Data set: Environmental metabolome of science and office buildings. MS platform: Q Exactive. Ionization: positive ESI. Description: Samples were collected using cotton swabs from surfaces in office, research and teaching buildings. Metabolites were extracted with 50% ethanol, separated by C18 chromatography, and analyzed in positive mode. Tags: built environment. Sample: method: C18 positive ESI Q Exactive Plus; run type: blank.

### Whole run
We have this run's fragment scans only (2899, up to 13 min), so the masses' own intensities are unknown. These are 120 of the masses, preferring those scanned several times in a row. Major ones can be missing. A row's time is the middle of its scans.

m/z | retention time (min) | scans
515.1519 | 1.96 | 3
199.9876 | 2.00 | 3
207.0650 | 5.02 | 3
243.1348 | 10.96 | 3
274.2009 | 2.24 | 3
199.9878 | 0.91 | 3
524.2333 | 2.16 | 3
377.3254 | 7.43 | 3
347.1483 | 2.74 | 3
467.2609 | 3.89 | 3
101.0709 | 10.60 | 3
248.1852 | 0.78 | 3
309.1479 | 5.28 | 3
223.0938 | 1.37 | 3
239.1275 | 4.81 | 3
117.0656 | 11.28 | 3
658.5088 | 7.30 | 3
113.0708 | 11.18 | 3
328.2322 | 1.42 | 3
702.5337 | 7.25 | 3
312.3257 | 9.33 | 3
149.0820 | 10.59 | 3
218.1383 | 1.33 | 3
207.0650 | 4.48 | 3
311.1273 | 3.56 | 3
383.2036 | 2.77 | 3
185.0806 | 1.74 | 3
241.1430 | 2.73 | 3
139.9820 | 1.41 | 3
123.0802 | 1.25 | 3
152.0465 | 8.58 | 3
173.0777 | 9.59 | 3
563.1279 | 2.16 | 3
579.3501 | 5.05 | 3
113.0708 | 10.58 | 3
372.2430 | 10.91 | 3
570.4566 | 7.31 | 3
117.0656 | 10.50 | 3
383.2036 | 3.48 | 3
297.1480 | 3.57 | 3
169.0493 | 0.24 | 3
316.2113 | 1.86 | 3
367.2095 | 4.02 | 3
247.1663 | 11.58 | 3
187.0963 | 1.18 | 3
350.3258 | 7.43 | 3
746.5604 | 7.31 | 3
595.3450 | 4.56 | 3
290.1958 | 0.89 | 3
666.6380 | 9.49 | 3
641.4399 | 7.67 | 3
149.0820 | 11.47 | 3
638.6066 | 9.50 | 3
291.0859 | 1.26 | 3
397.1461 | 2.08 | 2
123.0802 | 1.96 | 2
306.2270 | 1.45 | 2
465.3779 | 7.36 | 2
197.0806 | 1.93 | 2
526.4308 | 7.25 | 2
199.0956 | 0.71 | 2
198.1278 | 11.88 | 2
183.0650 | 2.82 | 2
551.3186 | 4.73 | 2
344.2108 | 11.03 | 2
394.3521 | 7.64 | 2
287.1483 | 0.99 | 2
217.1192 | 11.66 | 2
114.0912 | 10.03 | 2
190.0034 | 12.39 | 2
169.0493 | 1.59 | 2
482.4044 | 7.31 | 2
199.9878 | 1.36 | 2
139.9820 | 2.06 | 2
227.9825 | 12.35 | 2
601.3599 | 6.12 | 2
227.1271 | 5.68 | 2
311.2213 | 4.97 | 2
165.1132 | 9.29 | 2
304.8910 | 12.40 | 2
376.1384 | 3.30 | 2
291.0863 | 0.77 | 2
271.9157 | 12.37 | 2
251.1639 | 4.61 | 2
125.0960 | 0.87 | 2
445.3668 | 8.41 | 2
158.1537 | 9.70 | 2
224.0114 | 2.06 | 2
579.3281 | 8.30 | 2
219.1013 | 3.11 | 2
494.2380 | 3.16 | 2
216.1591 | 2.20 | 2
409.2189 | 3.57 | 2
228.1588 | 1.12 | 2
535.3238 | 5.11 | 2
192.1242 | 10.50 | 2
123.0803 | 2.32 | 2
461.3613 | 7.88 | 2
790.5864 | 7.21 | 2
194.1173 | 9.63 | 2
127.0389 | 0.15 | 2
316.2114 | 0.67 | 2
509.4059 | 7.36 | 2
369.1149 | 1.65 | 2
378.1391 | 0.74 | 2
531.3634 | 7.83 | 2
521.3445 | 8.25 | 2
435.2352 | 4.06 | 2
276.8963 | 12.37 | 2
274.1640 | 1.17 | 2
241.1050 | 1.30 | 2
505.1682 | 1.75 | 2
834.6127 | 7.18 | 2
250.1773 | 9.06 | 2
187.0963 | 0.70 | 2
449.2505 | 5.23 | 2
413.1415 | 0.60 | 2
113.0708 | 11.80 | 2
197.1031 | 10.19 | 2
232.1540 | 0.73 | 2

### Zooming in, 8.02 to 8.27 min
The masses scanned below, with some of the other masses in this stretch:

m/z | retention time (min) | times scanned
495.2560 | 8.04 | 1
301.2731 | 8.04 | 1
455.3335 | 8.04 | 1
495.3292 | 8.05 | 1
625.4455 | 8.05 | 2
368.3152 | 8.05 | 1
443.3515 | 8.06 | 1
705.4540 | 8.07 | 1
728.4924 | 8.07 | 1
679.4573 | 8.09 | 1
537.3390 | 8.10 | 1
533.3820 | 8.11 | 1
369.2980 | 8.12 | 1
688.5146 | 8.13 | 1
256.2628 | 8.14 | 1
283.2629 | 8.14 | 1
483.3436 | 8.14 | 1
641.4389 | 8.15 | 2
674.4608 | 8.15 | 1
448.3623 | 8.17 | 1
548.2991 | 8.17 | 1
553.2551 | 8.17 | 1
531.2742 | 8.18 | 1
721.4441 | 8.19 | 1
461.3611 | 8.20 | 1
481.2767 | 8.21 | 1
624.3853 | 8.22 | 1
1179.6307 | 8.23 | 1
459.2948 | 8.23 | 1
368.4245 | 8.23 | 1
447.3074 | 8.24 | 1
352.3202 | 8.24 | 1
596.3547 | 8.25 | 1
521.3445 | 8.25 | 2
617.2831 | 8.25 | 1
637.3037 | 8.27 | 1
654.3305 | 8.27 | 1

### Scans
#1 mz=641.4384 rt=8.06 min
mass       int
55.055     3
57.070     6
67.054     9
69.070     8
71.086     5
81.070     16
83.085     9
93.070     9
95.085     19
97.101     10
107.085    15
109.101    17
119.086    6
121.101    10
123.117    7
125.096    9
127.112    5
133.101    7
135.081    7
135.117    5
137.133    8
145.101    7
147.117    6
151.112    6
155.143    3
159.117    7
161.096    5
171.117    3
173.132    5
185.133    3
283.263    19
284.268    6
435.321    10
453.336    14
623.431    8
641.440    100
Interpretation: Tentative composition C39H61O7+. Confidence 0.87.
Peak formulas, by exact mass: 55.055 C4H7+; 57.070 C4H9+; 67.054 C5H7+; 69.070 C5H9+; 71.086 C5H11+; 81.070 C6H9+; 83.085 C6H11+; 93.070 C7H9+; 95.085 C7H11+; 97.101 C7H13+; 107.085 C8H11+; 109.101 C8H13+; 119.086 C9H11+; 121.101 C9H13+; 123.117 C9H15+; 125.096 C8H13O+; 127.112 C8H15O+; 133.101 C10H13+; 135.081 C9H11O+; 135.117 C10H15+; 137.133 C10H17+; 145.101 C11H13+; 147.117 C11H15+; 151.112 C10H15O+; 155.143 C10H19O+; 159.117 C12H15+; 161.096 C11H13O+; 171.117 C13H15+; 173.132 C13H17+; 185.133 C14H17+; 283.263 C18H35O2+; 453.336 C30H45O3+; 623.431 C39H59O6+; 641.440 precursor

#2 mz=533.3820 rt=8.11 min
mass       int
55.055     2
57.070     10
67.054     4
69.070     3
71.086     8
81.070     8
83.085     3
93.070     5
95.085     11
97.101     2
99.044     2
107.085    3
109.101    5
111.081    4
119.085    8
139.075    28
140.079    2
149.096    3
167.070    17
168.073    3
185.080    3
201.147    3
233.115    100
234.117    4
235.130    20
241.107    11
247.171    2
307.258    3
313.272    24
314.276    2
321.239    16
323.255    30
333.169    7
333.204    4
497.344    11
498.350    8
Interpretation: By mass alone: 167.070 C9H11O3+, 119.085 C9H11+, 95.085 C7H11+, 81.070 C6H9+, 71.086 C5H11+, 57.070 C4H9+.

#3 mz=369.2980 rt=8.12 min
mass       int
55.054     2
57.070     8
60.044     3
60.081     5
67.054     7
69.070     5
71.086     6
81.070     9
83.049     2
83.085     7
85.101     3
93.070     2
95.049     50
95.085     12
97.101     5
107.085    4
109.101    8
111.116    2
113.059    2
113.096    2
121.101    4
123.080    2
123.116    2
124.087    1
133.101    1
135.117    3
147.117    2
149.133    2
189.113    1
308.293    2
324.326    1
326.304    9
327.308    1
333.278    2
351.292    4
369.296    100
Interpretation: By mass alone: 135.117 C10H15+, 121.101 C9H13+, 109.101 C8H13+, 107.085 C8H11+, 97.101 C7H13+, 95.085 C7H11+, 95.049 C6H7O+, 85.101 C6H13+, 83.085 C6H11+, 81.070 C6H9+, 71.086 C5H11+, 69.070 C5H9+, 67.054 C5H7+, 60.081 C3H10N+, 60.044 C2H6NO+, 57.070 C4H9+.

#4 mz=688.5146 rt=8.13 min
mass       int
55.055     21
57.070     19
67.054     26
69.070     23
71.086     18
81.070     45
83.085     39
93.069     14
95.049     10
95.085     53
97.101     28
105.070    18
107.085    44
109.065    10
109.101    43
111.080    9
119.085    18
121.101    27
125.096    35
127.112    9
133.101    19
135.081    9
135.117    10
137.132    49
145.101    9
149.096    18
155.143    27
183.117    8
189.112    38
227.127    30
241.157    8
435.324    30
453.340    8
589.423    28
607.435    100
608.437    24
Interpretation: Ranked ion formulas (unconfirmed): C41H70NO7+, score 0.59. If right, neutral C41H69NO7, [M+H]+. If C41H70NO7+: assigned product ions: 607.435 C39H59O5+, 589.423 C39H57O4+, 241.157 C17H21O+, 227.127 C12H19O4+, 189.112 C9H17O4+, 183.117 C14H15+, 155.143 C10H19O+, 149.096 C10H13O+, 145.101 C11H13+, 137.132 C10H17+, 135.117 C10H15+, 135.081 C9H11O+, 133.101 C10H13+, 127.112 C8H15O+, 125.096 C8H13O+, 121.101 C9H13+, 119.085 C9H11+, 111.080 C7H11O+, 109.101 C8H13+, 109.065 C7H9O+, 107.085 C8H11+, 105.070 C8H9+, 97.101 C7H13+, 95.085 C7H11+, 95.049 C6H7O+, 93.069 C7H9+, 83.085 C6H11+, 81.070 C6H9+, 71.086 C5H11+, 69.070 C5H9+, 67.054 C5H7+, 57.070 C4H9+, 55.055 C4H7+.

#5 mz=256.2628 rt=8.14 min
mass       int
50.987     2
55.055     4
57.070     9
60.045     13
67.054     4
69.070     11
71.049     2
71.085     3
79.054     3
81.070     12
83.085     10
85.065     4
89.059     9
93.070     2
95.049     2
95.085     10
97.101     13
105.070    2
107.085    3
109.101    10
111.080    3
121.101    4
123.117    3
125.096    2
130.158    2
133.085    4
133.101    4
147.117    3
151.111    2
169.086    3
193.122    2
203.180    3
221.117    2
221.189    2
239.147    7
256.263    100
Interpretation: C16H34NO+; most likely C16H33NO as [M+H]+. No structure assigned. Confidence 0.79.
Peak formulas, by exact mass: 55.055 C4H7+; 57.070 C4H9+; 60.045 C2H6NO+; 67.054 C5H7+; 69.070 C5H9+; 71.049 C4H7O+; 71.085 C5H11+; 79.054 C6H7+; 81.070 C6H9+; 83.085 C6H11+; 85.065 C5H9O+; 93.070 C7H9+; 95.085 C7H11+; 97.101 C7H13+; 107.085 C8H11+; 109.101 C8H13+; 111.080 C7H11O+; 121.101 C9H13+; 123.117 C9H15+; 125.096 C8H13O+; 130.158 C8H20N+; 256.263 precursor

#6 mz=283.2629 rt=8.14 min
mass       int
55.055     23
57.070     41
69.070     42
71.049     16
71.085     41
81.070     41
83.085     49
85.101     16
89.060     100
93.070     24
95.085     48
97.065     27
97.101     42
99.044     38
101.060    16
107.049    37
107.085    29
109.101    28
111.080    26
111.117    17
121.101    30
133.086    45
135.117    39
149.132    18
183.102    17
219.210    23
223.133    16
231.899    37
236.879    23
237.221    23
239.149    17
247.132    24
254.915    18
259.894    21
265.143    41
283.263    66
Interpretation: A weak lead: FA 16:1 ethyl ester, C18H34O2, [M+H]+. Confidence 0.55.
Peak formulas, by exact mass: 55.055 C4H7+; 57.070 C4H9+; 69.070 C5H9+; 71.049 C4H7O+; 71.085 C5H11+; 81.070 C6H9+; 83.085 C6H11+; 85.101 C6H13+; 93.070 C7H9+; 95.085 C7H11+; 97.065 C6H9O+; 97.101 C7H13+; 99.044 C5H7O2+; 101.060 C5H9O2+; 107.085 C8H11+; 109.101 C8H13+; 111.080 C7H11O+; 111.117 C8H15+; 121.101 C9H13+; 135.117 C10H15+; 149.132 C11H17+; 219.210 C16H27+; 237.221 C16H29O+; 283.263 precursor

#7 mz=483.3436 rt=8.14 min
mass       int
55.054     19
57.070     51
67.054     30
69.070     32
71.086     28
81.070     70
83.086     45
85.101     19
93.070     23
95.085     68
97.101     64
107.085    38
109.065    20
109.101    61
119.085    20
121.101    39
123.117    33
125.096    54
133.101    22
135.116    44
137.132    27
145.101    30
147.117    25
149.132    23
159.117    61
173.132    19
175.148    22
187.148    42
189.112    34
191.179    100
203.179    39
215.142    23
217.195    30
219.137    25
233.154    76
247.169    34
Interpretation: The ion is C29H48NaO4+. Another ion of the same compound would help confirm this. Confidence 0.97.
Peak formulas, by exact mass: 55.054 C4H7+; 57.070 C4H9+; 67.054 C5H7+; 69.070 C5H9+; 71.086 C5H11+; 81.070 C6H9+; 83.086 C6H11+; 85.101 C6H13+; 93.070 C7H9+; 95.085 C7H11+; 97.101 C7H13+; 107.085 C8H11+; 109.065 C7H9O+; 109.101 C8H13+; 119.085 C9H11+; 121.101 C9H13+; 123.117 C9H15+; 125.096 C8H13O+; 133.101 C10H13+; 135.116 C10H15+; 137.132 C10H17+; 145.101 C11H13+; 147.117 C11H15+; 149.132 C11H17+; 159.117 C12H15+; 173.132 C13H17+; 175.148 C13H19+; 187.148 C14H19+; 189.112 C9H17O4+; 191.179 C14H23+; 203.179 C15H23+; 215.142 C15H19O+; 217.195 C16H25+; 219.137 C14H19O2+; 233.154 C15H21O2+; 247.169 C16H23O2+

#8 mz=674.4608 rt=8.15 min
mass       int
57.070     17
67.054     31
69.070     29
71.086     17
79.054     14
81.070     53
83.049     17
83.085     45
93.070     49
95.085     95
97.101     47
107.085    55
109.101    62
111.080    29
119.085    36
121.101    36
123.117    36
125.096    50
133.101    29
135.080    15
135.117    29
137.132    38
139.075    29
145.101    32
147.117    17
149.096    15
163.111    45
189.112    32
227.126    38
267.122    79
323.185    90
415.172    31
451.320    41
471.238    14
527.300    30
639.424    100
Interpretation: Tentative composition C39H64NO8+. Confidence 0.58.
Peak formulas, by exact mass: 57.070 C4H9+; 67.054 C5H7+; 69.070 C5H9+; 71.086 C5H11+; 79.054 C6H7+; 81.070 C6H9+; 83.049 C5H7O+; 83.085 C6H11+; 93.070 C7H9+; 95.085 C7H11+; 97.101 C7H13+; 107.085 C8H11+; 109.101 C8H13+; 111.080 C7H11O+; 119.085 C9H11+; 121.101 C9H13+; 123.117 C9H15+; 125.096 C8H13O+; 133.101 C10H13+; 135.080 C9H11O+; 135.117 C10H15+; 137.132 C10H17+; 139.075 C8H11O2+; 145.101 C11H13+; 147.117 C11H15+; 149.096 C10H13O+; 163.111 C11H15O+; 189.112 C9H17O4+; 227.126 C12H19O4+; 267.122 C14H19O5+; 323.185 C18H27O5+; 451.320 C30H43O3+; 639.424 C39H59O7+

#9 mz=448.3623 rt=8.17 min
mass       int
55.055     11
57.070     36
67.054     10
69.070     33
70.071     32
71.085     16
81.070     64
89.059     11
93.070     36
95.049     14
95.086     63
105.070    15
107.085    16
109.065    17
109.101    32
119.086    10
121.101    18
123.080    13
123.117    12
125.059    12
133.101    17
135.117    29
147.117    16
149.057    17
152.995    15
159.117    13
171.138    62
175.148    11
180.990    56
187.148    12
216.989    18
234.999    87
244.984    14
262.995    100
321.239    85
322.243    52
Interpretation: Tentative composition C24H50NO6+. Another ion of the same compound would help confirm this. Confidence 0.71.
Peak formulas, by exact mass: 55.055 C4H7+; 57.070 C4H9+; 67.054 C5H7+; 69.070 C5H9+; 71.085 C5H11+; 81.070 C6H9+; 93.070 C7H9+; 95.049 C6H7O+; 95.086 C7H11+; 105.070 C8H9+; 107.085 C8H11+; 109.065 C7H9O+; 109.101 C8H13+; 119.086 C9H11+; 121.101 C9H13+; 123.080 C8H11O+; 123.117 C9H15+; 125.059 C7H9O2+; 133.101 C10H13+; 135.117 C10H15+; 147.117 C11H15+; 159.117 C12H15+; 171.138 C10H19O2+; 175.148 C13H19+; 187.148 C14H19+

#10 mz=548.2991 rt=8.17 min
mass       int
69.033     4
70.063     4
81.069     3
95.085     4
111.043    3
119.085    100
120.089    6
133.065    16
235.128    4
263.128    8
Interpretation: By mass alone: 119.085 C9H11+. Ranked ion formulas (unconfirmed): C33H42NO6+, score 0.21.

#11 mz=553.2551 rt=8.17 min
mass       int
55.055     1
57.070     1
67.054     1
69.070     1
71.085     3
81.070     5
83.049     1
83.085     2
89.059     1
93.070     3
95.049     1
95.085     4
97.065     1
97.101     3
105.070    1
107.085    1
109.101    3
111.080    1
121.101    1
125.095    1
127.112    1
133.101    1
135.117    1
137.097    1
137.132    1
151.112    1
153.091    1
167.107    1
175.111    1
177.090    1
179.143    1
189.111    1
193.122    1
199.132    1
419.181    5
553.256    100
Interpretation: By mass alone: 153.091 C9H13O2+, 151.112 C10H15O+, 137.132 C10H17+, 135.117 C10H15+, 133.101 C10H13+, 127.112 C8H15O+, 125.095 C8H13O+, 121.101 C9H13+, 111.080 C7H11O+, 109.101 C8H13+, 107.085 C8H11+, 105.070 C8H9+, 97.101 C7H13+, 97.065 C6H9O+, 95.085 C7H11+, 95.049 C6H7O+, 93.070 C7H9+, 89.059 C4H9O2+, 83.085 C6H11+, 83.049 C5H7O+, 81.070 C6H9+, 71.085 C5H11+, 69.070 C5H9+, 67.054 C5H7+, 57.070 C4H9+, 55.055 C4H7+.

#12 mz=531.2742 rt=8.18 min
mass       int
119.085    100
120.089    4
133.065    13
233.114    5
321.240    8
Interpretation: By mass alone: 119.085 C9H11+. Ranked ion formulas (unconfirmed): C28H44NaO6S+, score 0.31.

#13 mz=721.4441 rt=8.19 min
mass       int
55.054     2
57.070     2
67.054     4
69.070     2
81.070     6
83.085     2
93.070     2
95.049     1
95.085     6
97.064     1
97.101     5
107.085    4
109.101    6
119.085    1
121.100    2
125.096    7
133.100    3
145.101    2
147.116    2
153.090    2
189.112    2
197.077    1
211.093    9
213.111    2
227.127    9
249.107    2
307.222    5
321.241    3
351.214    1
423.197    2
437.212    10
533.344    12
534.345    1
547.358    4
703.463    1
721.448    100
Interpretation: By mass alone: 145.101 C11H13+, 125.096 C8H13O+, 109.101 C8H13+, 107.085 C8H11+, 97.101 C7H13+, 97.064 C6H9O+, 95.085 C7H11+, 95.049 C6H7O+, 93.070 C7H9+, 83.085 C6H11+, 81.070 C6H9+, 69.070 C5H9+, 67.054 C5H7+, 57.070 C4H9+, 55.054 C4H7+.

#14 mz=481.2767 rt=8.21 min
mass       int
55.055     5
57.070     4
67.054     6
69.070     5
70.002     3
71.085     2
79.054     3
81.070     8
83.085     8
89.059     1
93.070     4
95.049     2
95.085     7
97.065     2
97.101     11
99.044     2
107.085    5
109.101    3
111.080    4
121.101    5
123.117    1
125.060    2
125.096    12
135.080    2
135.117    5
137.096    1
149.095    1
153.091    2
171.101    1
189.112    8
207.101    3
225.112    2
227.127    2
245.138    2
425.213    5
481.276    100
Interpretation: C24H42NaO8+; most likely C24H42O8 as [M+Na]+. No structure assigned. Confidence 0.90. Class: Carboxylic acids and derivatives. Another ion of the same compound would help confirm this.
Peak formulas, by exact mass: 55.055 C4H7+; 57.070 C4H9+; 67.054 C5H7+; 69.070 C5H9+; 71.085 C5H11+; 79.054 C6H7+; 81.070 C6H9+; 83.085 C6H11+; 89.059 C4H9O2+; 93.070 C7H9+; 95.049 C6H7O+; 95.085 C7H11+; 97.065 C6H9O+; 97.101 C7H13+; 99.044 C5H7O2+; 107.085 C8H11+; 109.101 C8H13+; 111.080 C7H11O+; 121.101 C9H13+; 123.117 C9H15+; 125.060 C7H9O2+; 125.096 C8H13O+; 135.080 C9H11O+; 135.117 C10H15+; 137.096 C9H13O+; 149.095 C10H13O+; 153.091 C9H13O2+; 171.101 C9H15O3+; 189.112 C9H17O4+; 207.101 C12H15O3+; 225.112 C12H17O4+; 227.127 C12H19O4+; 245.138 C12H21O5+; 425.213 C20H34NaO8+; 481.276 precursor

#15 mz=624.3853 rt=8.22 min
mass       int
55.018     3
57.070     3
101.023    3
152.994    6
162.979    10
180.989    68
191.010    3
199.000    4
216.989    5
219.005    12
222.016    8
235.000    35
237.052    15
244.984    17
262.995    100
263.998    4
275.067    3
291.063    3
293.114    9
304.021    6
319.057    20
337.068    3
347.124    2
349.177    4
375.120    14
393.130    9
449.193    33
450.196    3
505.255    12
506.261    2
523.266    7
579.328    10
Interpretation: Tentative composition C30H59NO10P+. Confidence 0.67.
Peak formulas, by exact mass: 152.994 C3H6O5P+; 162.979 C4H4O5P+; 180.989 C4H6O6P+; 216.989 C7H6O6P+; 219.005 C7H8O6P+; 222.016 C6H9NO6P+; 235.000 C7H8O7P+; 237.052 C8H14O6P+; 244.984 C8H6O7P+; 262.995 C8H8O8P+; 293.114 C12H22O6P+; 319.057 C12H16O8P+; 349.177 C16H30O6P+; 523.266 C24H44O10P+; 579.328 C28H52O10P+

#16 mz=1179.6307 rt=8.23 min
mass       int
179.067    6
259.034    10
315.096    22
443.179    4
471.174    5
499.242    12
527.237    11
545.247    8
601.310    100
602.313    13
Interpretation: The ion is C56H102NaO20P2+. Another ion of the same compound would help confirm this. Some main peaks are unassigned, so the spectrum may be mixed.

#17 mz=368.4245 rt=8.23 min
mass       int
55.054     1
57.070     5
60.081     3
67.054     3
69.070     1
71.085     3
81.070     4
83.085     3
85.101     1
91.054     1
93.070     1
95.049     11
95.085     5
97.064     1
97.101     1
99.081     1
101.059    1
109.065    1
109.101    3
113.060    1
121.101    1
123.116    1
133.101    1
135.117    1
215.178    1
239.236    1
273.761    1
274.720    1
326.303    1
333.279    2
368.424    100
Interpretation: The ion is C25H54N+. A better scan would help confirm this.

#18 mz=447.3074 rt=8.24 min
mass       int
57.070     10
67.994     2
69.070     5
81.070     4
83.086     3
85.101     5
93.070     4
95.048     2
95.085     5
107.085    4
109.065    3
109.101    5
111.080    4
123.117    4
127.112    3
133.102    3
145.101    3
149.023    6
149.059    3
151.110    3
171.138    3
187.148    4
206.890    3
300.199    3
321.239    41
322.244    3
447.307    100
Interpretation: C25H44NaO5+; most likely C25H44O5 as [M+Na]+. No structure assigned. Confidence 0.73.
Peak formulas, by exact mass: 57.070 C4H9+; 69.070 C5H9+; 81.070 C6H9+; 83.086 C6H11+; 85.101 C6H13+; 93.070 C7H9+; 95.048 C6H7O+; 95.085 C7H11+; 107.085 C8H11+; 109.065 C7H9O+; 109.101 C8H13+; 111.080 C7H11O+; 123.117 C9H15+; 127.112 C8H15O+; 133.102 C10H13+; 145.101 C11H13+; 149.023 C8H5O3+; 149.059 C9H9O2+; 151.110 C8H16NaO+; 171.138 C10H19O2+; 187.148 C14H19+; 321.239 C18H34NaO3+; 447.307 precursor

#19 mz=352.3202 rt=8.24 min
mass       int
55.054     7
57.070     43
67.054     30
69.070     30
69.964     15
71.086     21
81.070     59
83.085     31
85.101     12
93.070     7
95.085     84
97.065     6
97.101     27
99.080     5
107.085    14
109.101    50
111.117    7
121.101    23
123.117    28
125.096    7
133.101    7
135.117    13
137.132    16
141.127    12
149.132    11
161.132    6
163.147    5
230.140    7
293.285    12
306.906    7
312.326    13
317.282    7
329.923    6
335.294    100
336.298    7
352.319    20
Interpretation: A weak lead: FA 22:3, C22H38O2, [M+NH4]+. Confidence 0.52.
Peak formulas, by exact mass: 55.054 C4H7+; 57.070 C4H9+; 67.054 C5H7+; 69.070 C5H9+; 71.086 C5H11+; 81.070 C6H9+; 83.085 C6H11+; 85.101 C6H13+; 93.070 C7H9+; 95.085 C7H11+; 97.065 C6H9O+; 97.101 C7H13+; 99.080 C6H11O+; 107.085 C8H11+; 109.101 C8H13+; 111.117 C8H15+; 121.101 C9H13+; 123.117 C9H15+; 125.096 C8H13O+; 133.101 C10H13+; 135.117 C10H15+; 137.132 C10H17+; 141.127 C9H17O+; 149.132 C11H17+; 161.132 C12H17+; 163.147 C12H19+; 335.294 C22H39O2+; 352.319 precursor

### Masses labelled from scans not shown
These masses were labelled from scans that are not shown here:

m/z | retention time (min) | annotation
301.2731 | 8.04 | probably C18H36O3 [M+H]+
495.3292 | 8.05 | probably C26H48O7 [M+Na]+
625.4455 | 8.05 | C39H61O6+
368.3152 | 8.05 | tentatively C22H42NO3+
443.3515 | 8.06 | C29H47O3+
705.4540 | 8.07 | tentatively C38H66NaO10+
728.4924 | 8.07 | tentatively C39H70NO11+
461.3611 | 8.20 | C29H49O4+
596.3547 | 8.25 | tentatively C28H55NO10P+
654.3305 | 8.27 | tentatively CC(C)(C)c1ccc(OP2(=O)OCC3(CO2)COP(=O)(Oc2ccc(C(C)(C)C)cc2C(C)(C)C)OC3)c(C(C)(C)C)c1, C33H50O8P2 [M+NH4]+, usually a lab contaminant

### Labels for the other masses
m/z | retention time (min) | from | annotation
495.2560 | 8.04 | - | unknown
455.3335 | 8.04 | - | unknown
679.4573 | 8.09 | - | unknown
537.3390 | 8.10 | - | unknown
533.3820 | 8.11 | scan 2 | unknown
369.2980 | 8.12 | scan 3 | unknown
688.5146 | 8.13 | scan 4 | unknown
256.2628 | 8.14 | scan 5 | probably C16H33NO [M+H]+
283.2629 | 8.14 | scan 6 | tentatively FA 16:1 ethyl ester, C18H34O2 [M+H]+
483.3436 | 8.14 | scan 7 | probably C29H48NaO4+
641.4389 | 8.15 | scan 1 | tentatively C39H61O7+
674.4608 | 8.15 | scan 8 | tentatively C39H64NO8+
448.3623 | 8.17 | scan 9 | tentatively C24H50NO6+
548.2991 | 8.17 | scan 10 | unknown
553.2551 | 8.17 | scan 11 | unknown
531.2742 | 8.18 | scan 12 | unknown
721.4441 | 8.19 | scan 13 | unknown
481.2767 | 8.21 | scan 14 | probably C24H42O8 [M+Na]+
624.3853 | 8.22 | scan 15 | tentatively C30H59NO10P+
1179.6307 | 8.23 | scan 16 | probably C56H102NaO20P2+ (the spectrum may be mixed)
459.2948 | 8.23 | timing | probably [M+H]+ of the molecule that gives 481.2767 (C24H42O8)
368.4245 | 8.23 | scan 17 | probably C25H54N+
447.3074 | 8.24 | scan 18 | probably C25H44O5 [M+Na]+
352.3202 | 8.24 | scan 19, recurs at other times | tentatively FA 22:3, C22H38O2 [M+NH4]+ (perhaps background, or a peak's tail)
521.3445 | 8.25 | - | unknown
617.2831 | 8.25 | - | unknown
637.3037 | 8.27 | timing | probably [M+H]+ of the molecule that gives 654.3305 (C33H50O8P2), usually a lab contaminant

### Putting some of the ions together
- At 8.21 min, 2 masses probably come from one molecule, C24H42O8: 481.2767 [M+Na]+ and 459.2948 [M+H]+.
- At 8.27 min, 2 masses probably come from one molecule, tentatively CC(C)(C)c1ccc(OP2(=O)OCC3(CO2)COP(=O)(Oc2ccc(C(C)(C)C)cc2C(C)(C)C)OC3)c(C(C)(C)C)c1 (C33H50O8P2), usually a lab contaminant: 654.3305 [M+NH4]+ and 637.3037 [M+H]+.